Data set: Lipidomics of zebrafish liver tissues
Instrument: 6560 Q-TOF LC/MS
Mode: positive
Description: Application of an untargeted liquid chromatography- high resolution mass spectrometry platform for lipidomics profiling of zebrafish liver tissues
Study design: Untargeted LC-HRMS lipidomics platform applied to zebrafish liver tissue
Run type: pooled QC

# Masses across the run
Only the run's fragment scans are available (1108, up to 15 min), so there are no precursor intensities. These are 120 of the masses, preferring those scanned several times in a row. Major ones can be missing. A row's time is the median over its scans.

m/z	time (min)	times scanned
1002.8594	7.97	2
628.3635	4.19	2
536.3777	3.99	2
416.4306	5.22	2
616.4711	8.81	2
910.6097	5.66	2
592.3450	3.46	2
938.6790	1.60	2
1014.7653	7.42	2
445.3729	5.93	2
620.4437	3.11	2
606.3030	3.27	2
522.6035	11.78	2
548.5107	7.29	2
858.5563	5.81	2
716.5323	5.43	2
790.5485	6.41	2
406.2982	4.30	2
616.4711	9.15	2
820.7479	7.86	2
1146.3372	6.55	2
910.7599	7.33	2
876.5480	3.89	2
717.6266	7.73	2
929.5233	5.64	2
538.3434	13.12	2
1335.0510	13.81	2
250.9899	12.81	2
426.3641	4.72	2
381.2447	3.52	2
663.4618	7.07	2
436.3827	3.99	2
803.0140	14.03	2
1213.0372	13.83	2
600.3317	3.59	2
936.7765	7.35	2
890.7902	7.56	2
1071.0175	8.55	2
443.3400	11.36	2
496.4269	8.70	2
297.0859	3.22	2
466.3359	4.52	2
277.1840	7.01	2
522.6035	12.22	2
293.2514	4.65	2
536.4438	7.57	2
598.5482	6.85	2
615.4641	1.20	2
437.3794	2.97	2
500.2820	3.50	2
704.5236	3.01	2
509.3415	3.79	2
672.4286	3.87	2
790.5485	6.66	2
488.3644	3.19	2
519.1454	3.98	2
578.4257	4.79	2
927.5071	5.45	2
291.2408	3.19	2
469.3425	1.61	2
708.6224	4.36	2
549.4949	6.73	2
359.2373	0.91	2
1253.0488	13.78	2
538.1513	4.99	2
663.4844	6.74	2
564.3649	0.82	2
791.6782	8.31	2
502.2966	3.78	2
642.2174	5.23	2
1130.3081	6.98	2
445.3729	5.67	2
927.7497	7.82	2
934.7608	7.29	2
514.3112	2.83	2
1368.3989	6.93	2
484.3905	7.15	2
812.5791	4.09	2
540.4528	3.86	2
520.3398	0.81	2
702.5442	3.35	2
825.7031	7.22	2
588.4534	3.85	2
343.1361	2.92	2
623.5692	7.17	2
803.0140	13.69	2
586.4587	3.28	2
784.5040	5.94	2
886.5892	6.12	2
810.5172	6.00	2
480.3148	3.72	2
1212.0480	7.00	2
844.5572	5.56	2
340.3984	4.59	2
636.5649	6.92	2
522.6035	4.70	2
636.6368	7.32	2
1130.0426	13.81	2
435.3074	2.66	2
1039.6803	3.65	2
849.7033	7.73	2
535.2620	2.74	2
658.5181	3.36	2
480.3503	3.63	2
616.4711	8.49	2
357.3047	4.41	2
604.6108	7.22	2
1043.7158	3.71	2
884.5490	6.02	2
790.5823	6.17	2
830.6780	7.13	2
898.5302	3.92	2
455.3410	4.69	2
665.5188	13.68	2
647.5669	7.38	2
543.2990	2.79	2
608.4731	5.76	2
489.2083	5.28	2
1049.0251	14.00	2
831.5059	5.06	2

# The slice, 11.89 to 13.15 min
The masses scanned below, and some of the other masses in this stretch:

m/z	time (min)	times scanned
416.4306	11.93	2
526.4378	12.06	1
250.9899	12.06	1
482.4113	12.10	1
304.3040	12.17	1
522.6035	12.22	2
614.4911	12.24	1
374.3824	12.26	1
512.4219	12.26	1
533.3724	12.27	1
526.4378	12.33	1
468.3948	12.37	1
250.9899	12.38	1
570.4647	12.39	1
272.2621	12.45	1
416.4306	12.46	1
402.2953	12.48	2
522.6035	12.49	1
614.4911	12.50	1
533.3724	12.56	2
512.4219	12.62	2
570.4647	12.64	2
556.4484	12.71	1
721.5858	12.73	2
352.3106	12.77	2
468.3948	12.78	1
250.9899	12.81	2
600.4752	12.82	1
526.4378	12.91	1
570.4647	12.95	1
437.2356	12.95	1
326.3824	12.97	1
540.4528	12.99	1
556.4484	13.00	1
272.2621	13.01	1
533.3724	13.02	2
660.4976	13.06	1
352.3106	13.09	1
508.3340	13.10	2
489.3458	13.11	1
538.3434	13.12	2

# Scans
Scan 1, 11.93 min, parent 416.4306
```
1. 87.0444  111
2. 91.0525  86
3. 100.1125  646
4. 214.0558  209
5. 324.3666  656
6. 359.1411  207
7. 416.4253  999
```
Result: Best ion formula, uncertain: C29H54N+. A better scan would help confirm this.

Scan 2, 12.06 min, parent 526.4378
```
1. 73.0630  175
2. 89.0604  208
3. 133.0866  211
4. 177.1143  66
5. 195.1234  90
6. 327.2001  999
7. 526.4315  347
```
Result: Likely formula C27H56O8 ([M+NH4]+, ion C27H60NO8+). (p = 0.94).
Peak formulas, by exact mass: 195.1234: C8H19O5+; 327.2001: C14H31O8+; 526.4315: C27H60NO8+ precursor
Structure candidates for C27H56O8 [M+NH4]+, most likely first: CCCCCCCCCCCC(C)OCCOCCOCCOCCOCCOCCOCCO (in silico), p=7%; CCCCCCCCCCCCCOCCOCCOCCOCCOCCOCCOCCO, p=7%; none of these, p=86%

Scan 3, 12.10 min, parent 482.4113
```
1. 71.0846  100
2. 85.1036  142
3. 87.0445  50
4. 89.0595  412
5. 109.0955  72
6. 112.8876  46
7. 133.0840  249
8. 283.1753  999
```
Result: Likely formula C25H52O7 ([M+NH4]+, ion C25H56NO7+). (p = 0.88). Class: Organooxygen compounds.
Peak formulas, by exact mass: 71.0846: C5H11+; 87.0445: C4H7O2+; 283.1753: C12H27O7+
Structure candidates for C25H52O7 [M+NH4]+, most likely first: CCCCCCCCCCCCCOCCOCCOCCOCCOCCOCCO, p=28%; CCCCCCCCCCCC(C)OCCOCCOCCOCCOCCOCCO (in silico), p=6%; none of these, p=66%

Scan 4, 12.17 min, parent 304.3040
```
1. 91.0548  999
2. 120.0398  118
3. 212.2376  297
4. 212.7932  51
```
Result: Best ion formula, uncertain: C21H38N+. (p = 0.62).
Peak formulas, by exact mass: 91.0548: C7H7+; 212.2376: C14H30N+ (C7H8 lost)

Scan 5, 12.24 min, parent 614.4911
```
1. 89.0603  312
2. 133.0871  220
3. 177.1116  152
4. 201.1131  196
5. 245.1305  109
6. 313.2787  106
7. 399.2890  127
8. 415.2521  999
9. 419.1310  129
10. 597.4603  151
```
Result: Best ion formula, uncertain: C31H68NO10+. (p = 0.51).
Peak formulas, by exact mass: 89.0603: C4H9O2+; 177.1116: C8H17O4+; 201.1131: C10H17O4+; 415.2521: C18H39O10+; 597.4603: C31H65O10+ (NH3 lost)
Structure candidates for C31H64O10 [M+NH4]+, most likely first: CCCCCCCCCCCCCOCCOCCOCCOCCOCCOCCOCCOCCOCCO, p=16%; none of these, p=84%

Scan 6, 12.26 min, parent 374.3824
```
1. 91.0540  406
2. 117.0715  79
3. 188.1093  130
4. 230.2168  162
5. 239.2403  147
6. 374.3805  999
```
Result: Best ion formula, uncertain: C26H48N+. A better scan would help confirm this.

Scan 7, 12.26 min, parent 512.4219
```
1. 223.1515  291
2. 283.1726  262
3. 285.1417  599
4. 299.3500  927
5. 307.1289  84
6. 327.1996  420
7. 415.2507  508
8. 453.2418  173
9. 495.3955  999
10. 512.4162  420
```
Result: Best ion formula, uncertain: C26H58NO8+. A better scan would help confirm this.

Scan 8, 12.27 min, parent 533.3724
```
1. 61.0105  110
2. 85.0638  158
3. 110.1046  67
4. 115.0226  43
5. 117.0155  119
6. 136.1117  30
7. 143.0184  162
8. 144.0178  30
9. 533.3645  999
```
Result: Best ion formula, uncertain: C26H54NaO9+. Another ion of the same compound would help confirm this. (p = 0.54).
Peak formulas, by exact mass: 85.0638: C5H9O+; 117.0155: C2H6NaO4+; 533.3645: C26H54NaO9+ precursor

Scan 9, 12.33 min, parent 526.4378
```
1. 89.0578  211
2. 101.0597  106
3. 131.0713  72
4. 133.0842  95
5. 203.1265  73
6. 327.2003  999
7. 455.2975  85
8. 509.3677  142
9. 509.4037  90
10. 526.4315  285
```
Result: Likely formula C27H56O8 ([M+NH4]+, ion C27H60NO8+). (p = 0.83). Class: Organooxygen compounds. A better scan would help confirm this.
Peak formulas, by exact mass: 101.0597: C5H9O2+; 203.1265: C10H19O4+; 327.2003: C14H31O8+; 509.4037: C27H57O8+ (NH3 lost); 526.4315: C27H60NO8+ precursor

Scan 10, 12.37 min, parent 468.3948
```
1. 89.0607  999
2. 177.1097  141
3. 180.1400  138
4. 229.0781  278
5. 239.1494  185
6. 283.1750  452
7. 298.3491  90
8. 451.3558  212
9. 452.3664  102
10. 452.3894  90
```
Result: Likely formula C24H50O7 ([M+NH4]+, ion C24H54NO7+). A better scan would help confirm this. (p = 0.72).
Peak formulas, by exact mass: 239.1494: C10H23O6+; 283.1750: C12H27O7+
Structure candidates for C24H50O7 [M+NH4]+, most likely first: Hexaethylene glycol monododecyl ether, CCCCCCCCCCCCOCCOCCOCCOCCOCCOCCO, p=10%; CCCCCCCCCCC(C)OCCOCCOCCOCCOCCOCCO (in silico), p=7%; CC(C)CC(C)CC(CC(C)C)OCCOCCOCCOCCOCCOCCO, p=3%; none of these, p=80%

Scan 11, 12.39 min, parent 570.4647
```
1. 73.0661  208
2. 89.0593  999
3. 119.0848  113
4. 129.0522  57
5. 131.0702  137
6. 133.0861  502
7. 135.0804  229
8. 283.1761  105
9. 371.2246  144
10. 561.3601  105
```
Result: Likely formula C29H60O9 ([M+NH4]+, ion C29H64NO9+). (p = 0.91). Class: Organooxygen compounds.
Peak formulas, by exact mass: 89.0593: C4H9O2+; 119.0848: C9H11+; 131.0702: C6H11O3+; 133.0861: C6H13O3+; 135.0804: C9H11O+; 283.1761: C12H27O7+; 371.2246: C16H35O9+
Structure candidates for C29H60O9 [M+NH4]+, most likely first: CCCCCCCCCCCC(C)OCCOCCOCCOCCOCCOCCOCCOCCO, p=26%; CCCCCCCCCCCCCOCCOCCOCCOCCOCCOCCOCCOCCO, p=14%; CCCCCCCCCCC(CC)OCCOCCOCCOCCOCCOCCOCCOCCO (in silico), p=4%; CCCCCCC(CCCCCC)OCCOCCOCCOCCOCCOCCOCCOCCO (in silico), p=3%; none of these, p=53%

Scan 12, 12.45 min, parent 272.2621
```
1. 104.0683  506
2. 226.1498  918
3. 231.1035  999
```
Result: Best ion formula, uncertain: C16H34NO2+. A better scan would help confirm this.

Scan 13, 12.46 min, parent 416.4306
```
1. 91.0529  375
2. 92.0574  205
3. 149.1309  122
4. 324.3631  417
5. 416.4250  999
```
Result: Best ion formula, uncertain: C29H54N+. A better scan would help confirm this.

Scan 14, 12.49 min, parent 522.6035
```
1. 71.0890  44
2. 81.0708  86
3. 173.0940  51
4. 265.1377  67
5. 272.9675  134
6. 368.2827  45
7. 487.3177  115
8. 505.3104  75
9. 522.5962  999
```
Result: Best ion formula, uncertain: C36H76N+. A better scan would help confirm this.

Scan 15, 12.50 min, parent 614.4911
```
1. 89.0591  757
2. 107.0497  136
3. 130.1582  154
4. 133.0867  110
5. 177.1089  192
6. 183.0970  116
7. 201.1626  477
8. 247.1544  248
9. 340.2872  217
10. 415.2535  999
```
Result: Best ion formula, uncertain: C31H68NO10+. A better scan would help confirm this. (p = 0.69).
Peak formulas, by exact mass: 89.0591: C4H9O2+; 107.0497: C7H7O+; 133.0867: C6H13O3+; 201.1626: C15H21+; 247.1544: C12H23O5+; 415.2535: C18H39O10+
Structure candidates for C31H64O10 [M+NH4]+, most likely first: CCCCCCCCCCCCCOCCOCCOCCOCCOCCOCCOCCOCCOCCO, p=24%; none of these, p=76%

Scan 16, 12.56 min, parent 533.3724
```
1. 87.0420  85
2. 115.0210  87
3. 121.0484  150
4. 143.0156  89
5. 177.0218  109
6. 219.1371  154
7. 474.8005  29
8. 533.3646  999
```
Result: Best ion formula, uncertain: C26H54NaO9+. Another ion of the same compound would help confirm this.

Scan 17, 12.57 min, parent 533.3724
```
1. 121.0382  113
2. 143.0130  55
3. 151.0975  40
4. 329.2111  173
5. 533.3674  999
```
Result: Best ion formula, uncertain: C26H54NaO9+. Another ion of the same compound would help confirm this.

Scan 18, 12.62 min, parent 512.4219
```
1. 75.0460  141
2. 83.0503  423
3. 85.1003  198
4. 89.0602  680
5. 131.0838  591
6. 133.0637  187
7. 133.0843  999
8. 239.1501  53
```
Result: By mass alone: 89.0602 C4H9O2+, 85.1003 C6H13+. Often a marker: 89.0602 (polyethylene glycol unit); isomers are possible.

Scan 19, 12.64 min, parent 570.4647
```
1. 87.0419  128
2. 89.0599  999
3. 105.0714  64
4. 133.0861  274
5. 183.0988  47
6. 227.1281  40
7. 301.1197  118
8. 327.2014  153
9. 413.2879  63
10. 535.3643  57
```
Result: Likely formula C29H60O9 ([M+NH4]+, ion C29H64NO9+). (p = 0.88). Class: Organooxygen compounds.
Peak formulas, by exact mass: 89.0599: C4H9O2+; 133.0861: C6H13O3+; 227.1281: C12H19O4+; 327.2014: C14H31O8+
Structure candidates for C29H60O9 [M+NH4]+, most likely first: CCCCCCCCCCCC(C)OCCOCCOCCOCCOCCOCCOCCOCCO, p=26%; CCCCCCCCCCCCCOCCOCCOCCOCCOCCOCCOCCOCCO, p=14%; CCCCCCCCCCC(CC)OCCOCCOCCOCCOCCOCCOCCOCCO (in silico), p=4%; CCCCCCC(CCCCCC)OCCOCCOCCOCCOCCOCCOCCOCCO (in silico), p=3%; none of these, p=53%

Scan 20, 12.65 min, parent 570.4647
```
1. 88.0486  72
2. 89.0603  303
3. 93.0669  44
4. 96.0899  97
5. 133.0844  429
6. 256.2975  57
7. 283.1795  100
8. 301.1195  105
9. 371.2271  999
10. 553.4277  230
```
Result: Likely formula C29H60O9 ([M+NH4]+, ion C29H64NO9+). A better scan would help confirm this. (p = 0.90).
Peak formulas, by exact mass: 89.0603: C4H9O2+; 371.2271: C16H35O9+; 553.4277: C29H61O9+ (NH3 lost)
Structure candidates for C29H60O9 [M+NH4]+, most likely first: CCCCCCCCCCCC(C)OCCOCCOCCOCCOCCOCCOCCOCCO, p=23%; CCCCCCCCCCCCCOCCOCCOCCOCCOCCOCCOCCOCCO, p=13%; CCCCCCCCCCC(CC)OCCOCCOCCOCCOCCOCCOCCOCCO (in silico), p=3%; CCCCCCC(CCCCCC)OCCOCCOCCOCCOCCOCCOCCOCCO (in silico), p=3%; none of these, p=58%

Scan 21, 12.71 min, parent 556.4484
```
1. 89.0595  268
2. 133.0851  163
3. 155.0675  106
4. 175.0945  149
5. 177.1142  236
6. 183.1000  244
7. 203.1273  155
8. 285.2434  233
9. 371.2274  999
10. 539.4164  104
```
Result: Ion formula C28H62NO9+; adduct and structure open. (p = 0.98).
Peak formulas, by exact mass: 89.0595: C4H9O2+; 133.0851: C6H13O3+; 177.1142: C11H15NO+•; 203.1273: C10H19O4+; 285.2434: C17H33O3+; 371.2274: C16H35O9+; 539.4164: C28H59O9+ (NH3 lost)

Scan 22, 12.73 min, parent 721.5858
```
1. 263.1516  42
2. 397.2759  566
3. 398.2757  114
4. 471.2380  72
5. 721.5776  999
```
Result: Likely formula C42H82O5S ([M+Na]+, ion C42H82NaO5S+). Another ion of the same compound would help confirm this. (p = 0.81)

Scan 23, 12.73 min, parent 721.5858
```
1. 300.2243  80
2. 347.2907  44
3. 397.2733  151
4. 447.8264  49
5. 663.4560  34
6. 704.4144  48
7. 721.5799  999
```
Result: Best ion formula, uncertain: C42H82NaO5S+. Another ion of the same compound would help confirm this.

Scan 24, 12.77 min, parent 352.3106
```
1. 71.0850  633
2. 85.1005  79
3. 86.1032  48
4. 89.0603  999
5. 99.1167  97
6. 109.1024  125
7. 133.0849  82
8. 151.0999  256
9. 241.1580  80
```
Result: Best ion formula, uncertain: C18H42NO5+. (p = 0.57).
Peak formulas, by exact mass: 71.0850: C5H11+; 85.1005: C6H13+; 99.1167: C7H15+
Structure candidates for C18H38O5 [M+NH4]+, most likely first: 2-[2-[2-(2-decoxyethoxy)ethoxy]ethoxy]ethanol, CCCCCCCCCCOCCOCCOCCOCCO, p=6%; 2-[2-[2-(2-decan-2-yloxyethoxy)ethoxy]ethoxy]ethanol, CCCCCCCCC(C)OCCOCCOCCOCCO, p=5%; 2-[2-[2-[2-(4-ethyloctoxy)ethoxy]ethoxy]ethoxy]ethanol, CCCCC(CC)CCCOCCOCCOCCOCCO, p=4%; 2-[2-[2-[2-(3-methylnonoxy)ethoxy]ethoxy]ethoxy]ethanol, CCCCCCC(C)CCOCCOCCOCCOCCO, p=4%; none of these, p=81%

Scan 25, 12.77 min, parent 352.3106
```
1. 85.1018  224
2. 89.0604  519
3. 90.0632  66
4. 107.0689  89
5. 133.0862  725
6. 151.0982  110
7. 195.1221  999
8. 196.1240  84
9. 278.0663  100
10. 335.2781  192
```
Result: By mass alone: 133.0862 C6H13O3+, 89.0604 C4H9O2+, 85.1018 C6H13+. Often a marker: 133.0862 (polyethylene glycol unit), 89.0604 (polyethylene glycol unit); isomers are possible.

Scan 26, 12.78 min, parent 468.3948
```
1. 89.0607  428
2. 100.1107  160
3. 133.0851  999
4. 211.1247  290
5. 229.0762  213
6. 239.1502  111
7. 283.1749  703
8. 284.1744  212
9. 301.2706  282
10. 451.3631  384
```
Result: Likely formula C24H50O7 ([M+NH4]+, ion C24H54NO7+). (p = 0.93). Class: Organooxygen compounds.
Peak formulas, by exact mass: 239.1502: C10H23O6+; 283.1749: C12H27O7+; 451.3631: C24H51O7+ (NH3 lost)
Structure candidates for C24H50O7 [M+NH4]+, most likely first: Hexaethylene glycol monododecyl ether, CCCCCCCCCCCCOCCOCCOCCOCCOCCOCCO, p=26%; CCCCCCCCCCC(C)OCCOCCOCCOCCOCCOCCO (in silico), p=4%; CCCCCCCC(CCCC)OCCOCCOCCOCCOCCOCCO, p=3%; none of these, p=67%

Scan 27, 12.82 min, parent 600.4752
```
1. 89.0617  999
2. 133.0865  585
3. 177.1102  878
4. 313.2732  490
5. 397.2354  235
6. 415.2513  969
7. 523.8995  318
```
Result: Ion formula C30H66NO10+; adduct and structure open. A better scan would help confirm this.

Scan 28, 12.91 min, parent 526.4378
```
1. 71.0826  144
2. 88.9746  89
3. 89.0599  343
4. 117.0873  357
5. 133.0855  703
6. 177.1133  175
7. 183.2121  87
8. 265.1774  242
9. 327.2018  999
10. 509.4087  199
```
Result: Best ion formula, uncertain: C27H60NO8+. A better scan would help confirm this. (p = 0.77).
Peak formulas, by exact mass: 327.2018: C14H31O8+
Structure candidates for C27H56O8 [M+NH4]+, most likely first: CCCCCCCCCCCCCOCCOCCOCCOCCOCCOCCOCCO, p=10%; CCCCCCCCCCCC(C)OCCOCCOCCOCCOCCOCCOCCO (in silico), p=3%; none of these, p=87%

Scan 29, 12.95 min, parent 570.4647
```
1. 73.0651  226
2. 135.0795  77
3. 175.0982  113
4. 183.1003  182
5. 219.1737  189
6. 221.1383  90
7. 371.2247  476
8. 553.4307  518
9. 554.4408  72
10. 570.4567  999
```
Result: Mass differences fit NH3 to 553.4307. By mass alone: 73.0651 C4H9O+.

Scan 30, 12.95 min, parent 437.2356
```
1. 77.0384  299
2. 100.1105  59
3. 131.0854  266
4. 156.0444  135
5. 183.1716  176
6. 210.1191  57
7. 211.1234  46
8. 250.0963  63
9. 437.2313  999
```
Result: By mass alone: 131.0854 C10H11+, 77.0384 C6H5+.

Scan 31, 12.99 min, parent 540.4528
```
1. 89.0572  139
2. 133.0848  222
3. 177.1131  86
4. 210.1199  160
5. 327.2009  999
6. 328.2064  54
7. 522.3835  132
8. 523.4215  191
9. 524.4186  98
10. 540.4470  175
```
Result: Likely formula C28H58O8 ([M+NH4]+, ion C28H62NO8+). (p = 0.85).
Peak formulas, by exact mass: 327.2009: C14H31O8+; 523.4215: C28H59O8+ (NH3 lost); 524.4186: C27H58NO8+ (CH4 lost); 540.4470: C28H62NO8+ precursor
Structure candidates for C28H58O8 [M+NH4]+, most likely first: CCCCCCCCCCCCCCOCCOCCOCCOCCOCCOCCOCCO, p=13%; CCCCCCCCCCCCC(C)OCCOCCOCCOCCOCCOCCOCCO (in silico), p=6%; none of these, p=81%

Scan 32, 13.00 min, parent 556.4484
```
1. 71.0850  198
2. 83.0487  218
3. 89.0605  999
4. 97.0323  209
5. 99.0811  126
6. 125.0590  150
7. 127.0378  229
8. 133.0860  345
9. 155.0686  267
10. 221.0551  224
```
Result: Best ion formula, uncertain: C28H62NO9+. (p = 0.76).
Peak formulas, by exact mass: 71.0850: C5H11+; 83.0487: C5H7O+; 89.0605: C4H9O2+; 99.0811: C6H11O+; 125.0590: C7H9O2+; 127.0378: C6H7O3+; 133.0860: C6H13O3+
Structure candidates for C28H58O9 [M+NH4]+, most likely first: Octaethylene glycol monododecyl ether, CCCCCCCCCCCCOCCOCCOCCOCCOCCOCCOCCOCCO, p=36%; CCCCCCCOCCOCCOCCOCCOCCOCCOCCOCCOCCCCC, p=7%; CCCCCCOCCOCCOCCOCCOCCOCCOCCOCCOCCCCCC, p=4%; none of these, p=53%

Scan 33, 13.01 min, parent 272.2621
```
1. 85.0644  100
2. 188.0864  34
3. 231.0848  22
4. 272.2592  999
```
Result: Best ion formula, uncertain: C16H34NO2+. A better scan would help confirm this. (p = 0.54).
Peak formulas, by exact mass: 85.0644: C5H9O+; 272.2592: C16H34NO2+ precursor

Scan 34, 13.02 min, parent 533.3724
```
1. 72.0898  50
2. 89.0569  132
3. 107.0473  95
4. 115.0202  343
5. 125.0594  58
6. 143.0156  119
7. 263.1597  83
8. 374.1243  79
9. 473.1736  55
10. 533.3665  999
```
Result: Best ion formula, uncertain: C26H54NaO9+. Another ion of the same compound would help confirm this.

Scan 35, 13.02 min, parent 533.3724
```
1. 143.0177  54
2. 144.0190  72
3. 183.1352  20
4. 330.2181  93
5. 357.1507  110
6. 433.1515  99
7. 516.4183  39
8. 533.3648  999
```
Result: Best ion formula, uncertain: C26H54NaO9+. Another ion of the same compound would help confirm this.

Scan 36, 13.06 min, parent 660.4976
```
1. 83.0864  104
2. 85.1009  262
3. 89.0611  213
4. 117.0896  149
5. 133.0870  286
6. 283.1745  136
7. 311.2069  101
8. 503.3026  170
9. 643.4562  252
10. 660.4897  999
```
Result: By mass alone: 85.1009 C6H13+, 83.0864 C6H11+.

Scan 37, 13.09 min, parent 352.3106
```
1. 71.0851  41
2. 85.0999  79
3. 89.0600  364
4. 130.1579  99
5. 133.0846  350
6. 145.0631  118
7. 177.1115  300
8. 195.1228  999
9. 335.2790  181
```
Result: By mass alone: 130.1579 C8H20N+, 89.0600 C4H9O2+. Often a marker: 89.0600 (polyethylene glycol unit); isomers are possible.

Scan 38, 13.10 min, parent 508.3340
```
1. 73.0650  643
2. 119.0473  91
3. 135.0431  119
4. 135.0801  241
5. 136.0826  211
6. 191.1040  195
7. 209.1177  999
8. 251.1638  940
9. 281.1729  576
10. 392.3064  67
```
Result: Likely formula C28H42O7 ([M+NH4]+, ion C28H46NO7+). (p = 0.96). Class: Benzene and substituted derivatives.
Peak formulas, by exact mass: 73.0650: C4H9O+; 135.0431: C8H7O2+; 135.0801: C9H11O+; 209.1177: C12H17O3+; 251.1638: C15H23O3+; 281.1729: C16H25O4+
Structure candidates for C28H42O7 [M+NH4]+, most likely first: COCC(C)OCC(O)COc1ccc(C(C)(C)c2ccc(OCC(O)COC(C)C)cc2)cc1 (in silico), p=16%; none of these, p=84%

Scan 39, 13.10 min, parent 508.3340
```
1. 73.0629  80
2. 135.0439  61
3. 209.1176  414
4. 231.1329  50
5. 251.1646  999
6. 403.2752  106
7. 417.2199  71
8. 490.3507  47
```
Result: Likely formula C28H42O7 ([M+NH4]+, ion C28H46NO7+). (p = 0.94). Class: Benzene and substituted derivatives.
Peak formulas, by exact mass: 135.0439: C8H7O2+; 209.1176: C12H17O3+; 251.1646: C15H23O3+
Structure candidates for C28H42O7 [M+NH4]+, most likely first: COCC(C)OCC(O)COc1ccc(C(C)(C)c2ccc(OCC(O)COC(C)C)cc2)cc1 (in silico), p=16%; none of these, p=84%

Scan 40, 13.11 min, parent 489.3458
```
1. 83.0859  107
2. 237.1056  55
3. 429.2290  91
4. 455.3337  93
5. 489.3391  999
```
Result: Best ion formula, uncertain: C24H50NaO8+. Another ion of the same compound would help confirm this.

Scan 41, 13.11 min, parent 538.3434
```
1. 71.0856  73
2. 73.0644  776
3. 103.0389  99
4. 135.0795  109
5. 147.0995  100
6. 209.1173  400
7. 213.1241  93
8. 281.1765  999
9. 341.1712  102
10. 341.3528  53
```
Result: Ion formula C29H48NO8+; adduct and structure open. (p = 0.96). Class: Benzene and substituted derivatives.
Peak formulas, by exact mass: 71.0856: C5H11+; 73.0644: C4H9O+; 103.0389: C4H7O3+; 135.0795: C9H11O+; 209.1173: C12H17O3+; 281.1765: C19H23NO+•

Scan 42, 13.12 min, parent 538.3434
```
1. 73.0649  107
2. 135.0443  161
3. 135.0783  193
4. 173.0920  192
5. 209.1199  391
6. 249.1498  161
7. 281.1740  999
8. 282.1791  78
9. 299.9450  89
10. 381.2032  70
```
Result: Ion formula C29H48NO8+; adduct and structure open. (p = 0.97). Class: Benzene and substituted derivatives.
Peak formulas, by exact mass: 73.0649: C4H9O+; 135.0443: C8H7O2+; 209.1199: C15H15N+•; 249.1498: C15H21O3+; 281.1740: C16H25O4+

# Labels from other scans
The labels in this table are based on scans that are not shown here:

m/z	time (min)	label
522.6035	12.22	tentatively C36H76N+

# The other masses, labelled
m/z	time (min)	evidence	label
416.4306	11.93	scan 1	tentatively C29H54N+
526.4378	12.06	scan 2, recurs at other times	probably C27H56O8 [M+NH4]+ (perhaps background, or a peak's tail)
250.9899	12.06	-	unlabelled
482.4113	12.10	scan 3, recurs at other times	probably C25H52O7 [M+NH4]+ (perhaps background, or a peak's tail)
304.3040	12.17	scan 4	tentatively C21H38N+
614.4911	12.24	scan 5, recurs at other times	tentatively C31H68NO10+ (perhaps background, or a peak's tail)
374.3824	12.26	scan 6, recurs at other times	tentatively C26H48N+ (perhaps background, or a peak's tail)
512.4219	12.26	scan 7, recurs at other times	tentatively C26H58NO8+ (perhaps background, or a peak's tail)
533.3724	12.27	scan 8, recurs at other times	tentatively C26H54NaO9+ (perhaps background, or a peak's tail)
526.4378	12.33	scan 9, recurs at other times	probably C27H56O8 [M+NH4]+ (perhaps background, or a peak's tail)
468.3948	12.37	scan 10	probably C24H50O7 [M+NH4]+
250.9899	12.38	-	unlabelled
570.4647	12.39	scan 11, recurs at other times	probably C29H60O9 [M+NH4]+ (perhaps background, or a peak's tail)
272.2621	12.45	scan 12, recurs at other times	tentatively C16H34NO2+ (perhaps background, or a peak's tail)
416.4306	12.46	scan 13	tentatively C29H54N+
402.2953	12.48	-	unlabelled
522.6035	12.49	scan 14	tentatively C36H76N+
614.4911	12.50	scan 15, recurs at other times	tentatively C31H68NO10+ (perhaps background, or a peak's tail)
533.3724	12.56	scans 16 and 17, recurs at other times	tentatively C26H54NaO9+ (perhaps background, or a peak's tail)
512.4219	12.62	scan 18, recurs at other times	unlabelled (perhaps background, or a peak's tail)
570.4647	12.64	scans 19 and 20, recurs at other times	probably C29H60O9 [M+NH4]+ (perhaps background, or a peak's tail)
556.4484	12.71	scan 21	C28H62NO9+
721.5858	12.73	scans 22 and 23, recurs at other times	probably C42H82O5S [M+Na]+ (perhaps background, or a peak's tail)
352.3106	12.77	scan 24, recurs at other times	tentatively C18H42NO5+ (perhaps background, or a peak's tail)
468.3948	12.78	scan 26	probably C24H50O7 [M+NH4]+
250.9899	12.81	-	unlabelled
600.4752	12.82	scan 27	probably C30H66NO10+
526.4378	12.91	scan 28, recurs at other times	tentatively C27H60NO8+ (perhaps background, or a peak's tail)
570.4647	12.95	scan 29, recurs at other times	unlabelled (perhaps background, or a peak's tail)
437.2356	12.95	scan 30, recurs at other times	unlabelled (perhaps background, or a peak's tail)
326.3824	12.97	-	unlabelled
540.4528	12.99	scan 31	probably C28H58O8 [M+NH4]+
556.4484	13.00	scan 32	tentatively C28H62NO9+
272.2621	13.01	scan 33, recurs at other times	tentatively C16H34NO2+ (perhaps background, or a peak's tail)
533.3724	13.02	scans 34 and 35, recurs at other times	tentatively C26H54NaO9+ (perhaps background, or a peak's tail)
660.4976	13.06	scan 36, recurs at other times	unlabelled (perhaps background, or a peak's tail)
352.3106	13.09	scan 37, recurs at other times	unlabelled (perhaps background, or a peak's tail)
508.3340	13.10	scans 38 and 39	probably C28H42O7 [M+NH4]+
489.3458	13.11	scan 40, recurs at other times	tentatively C24H50NaO8+ (perhaps background, or a peak's tail)
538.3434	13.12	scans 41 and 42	C29H48NO8+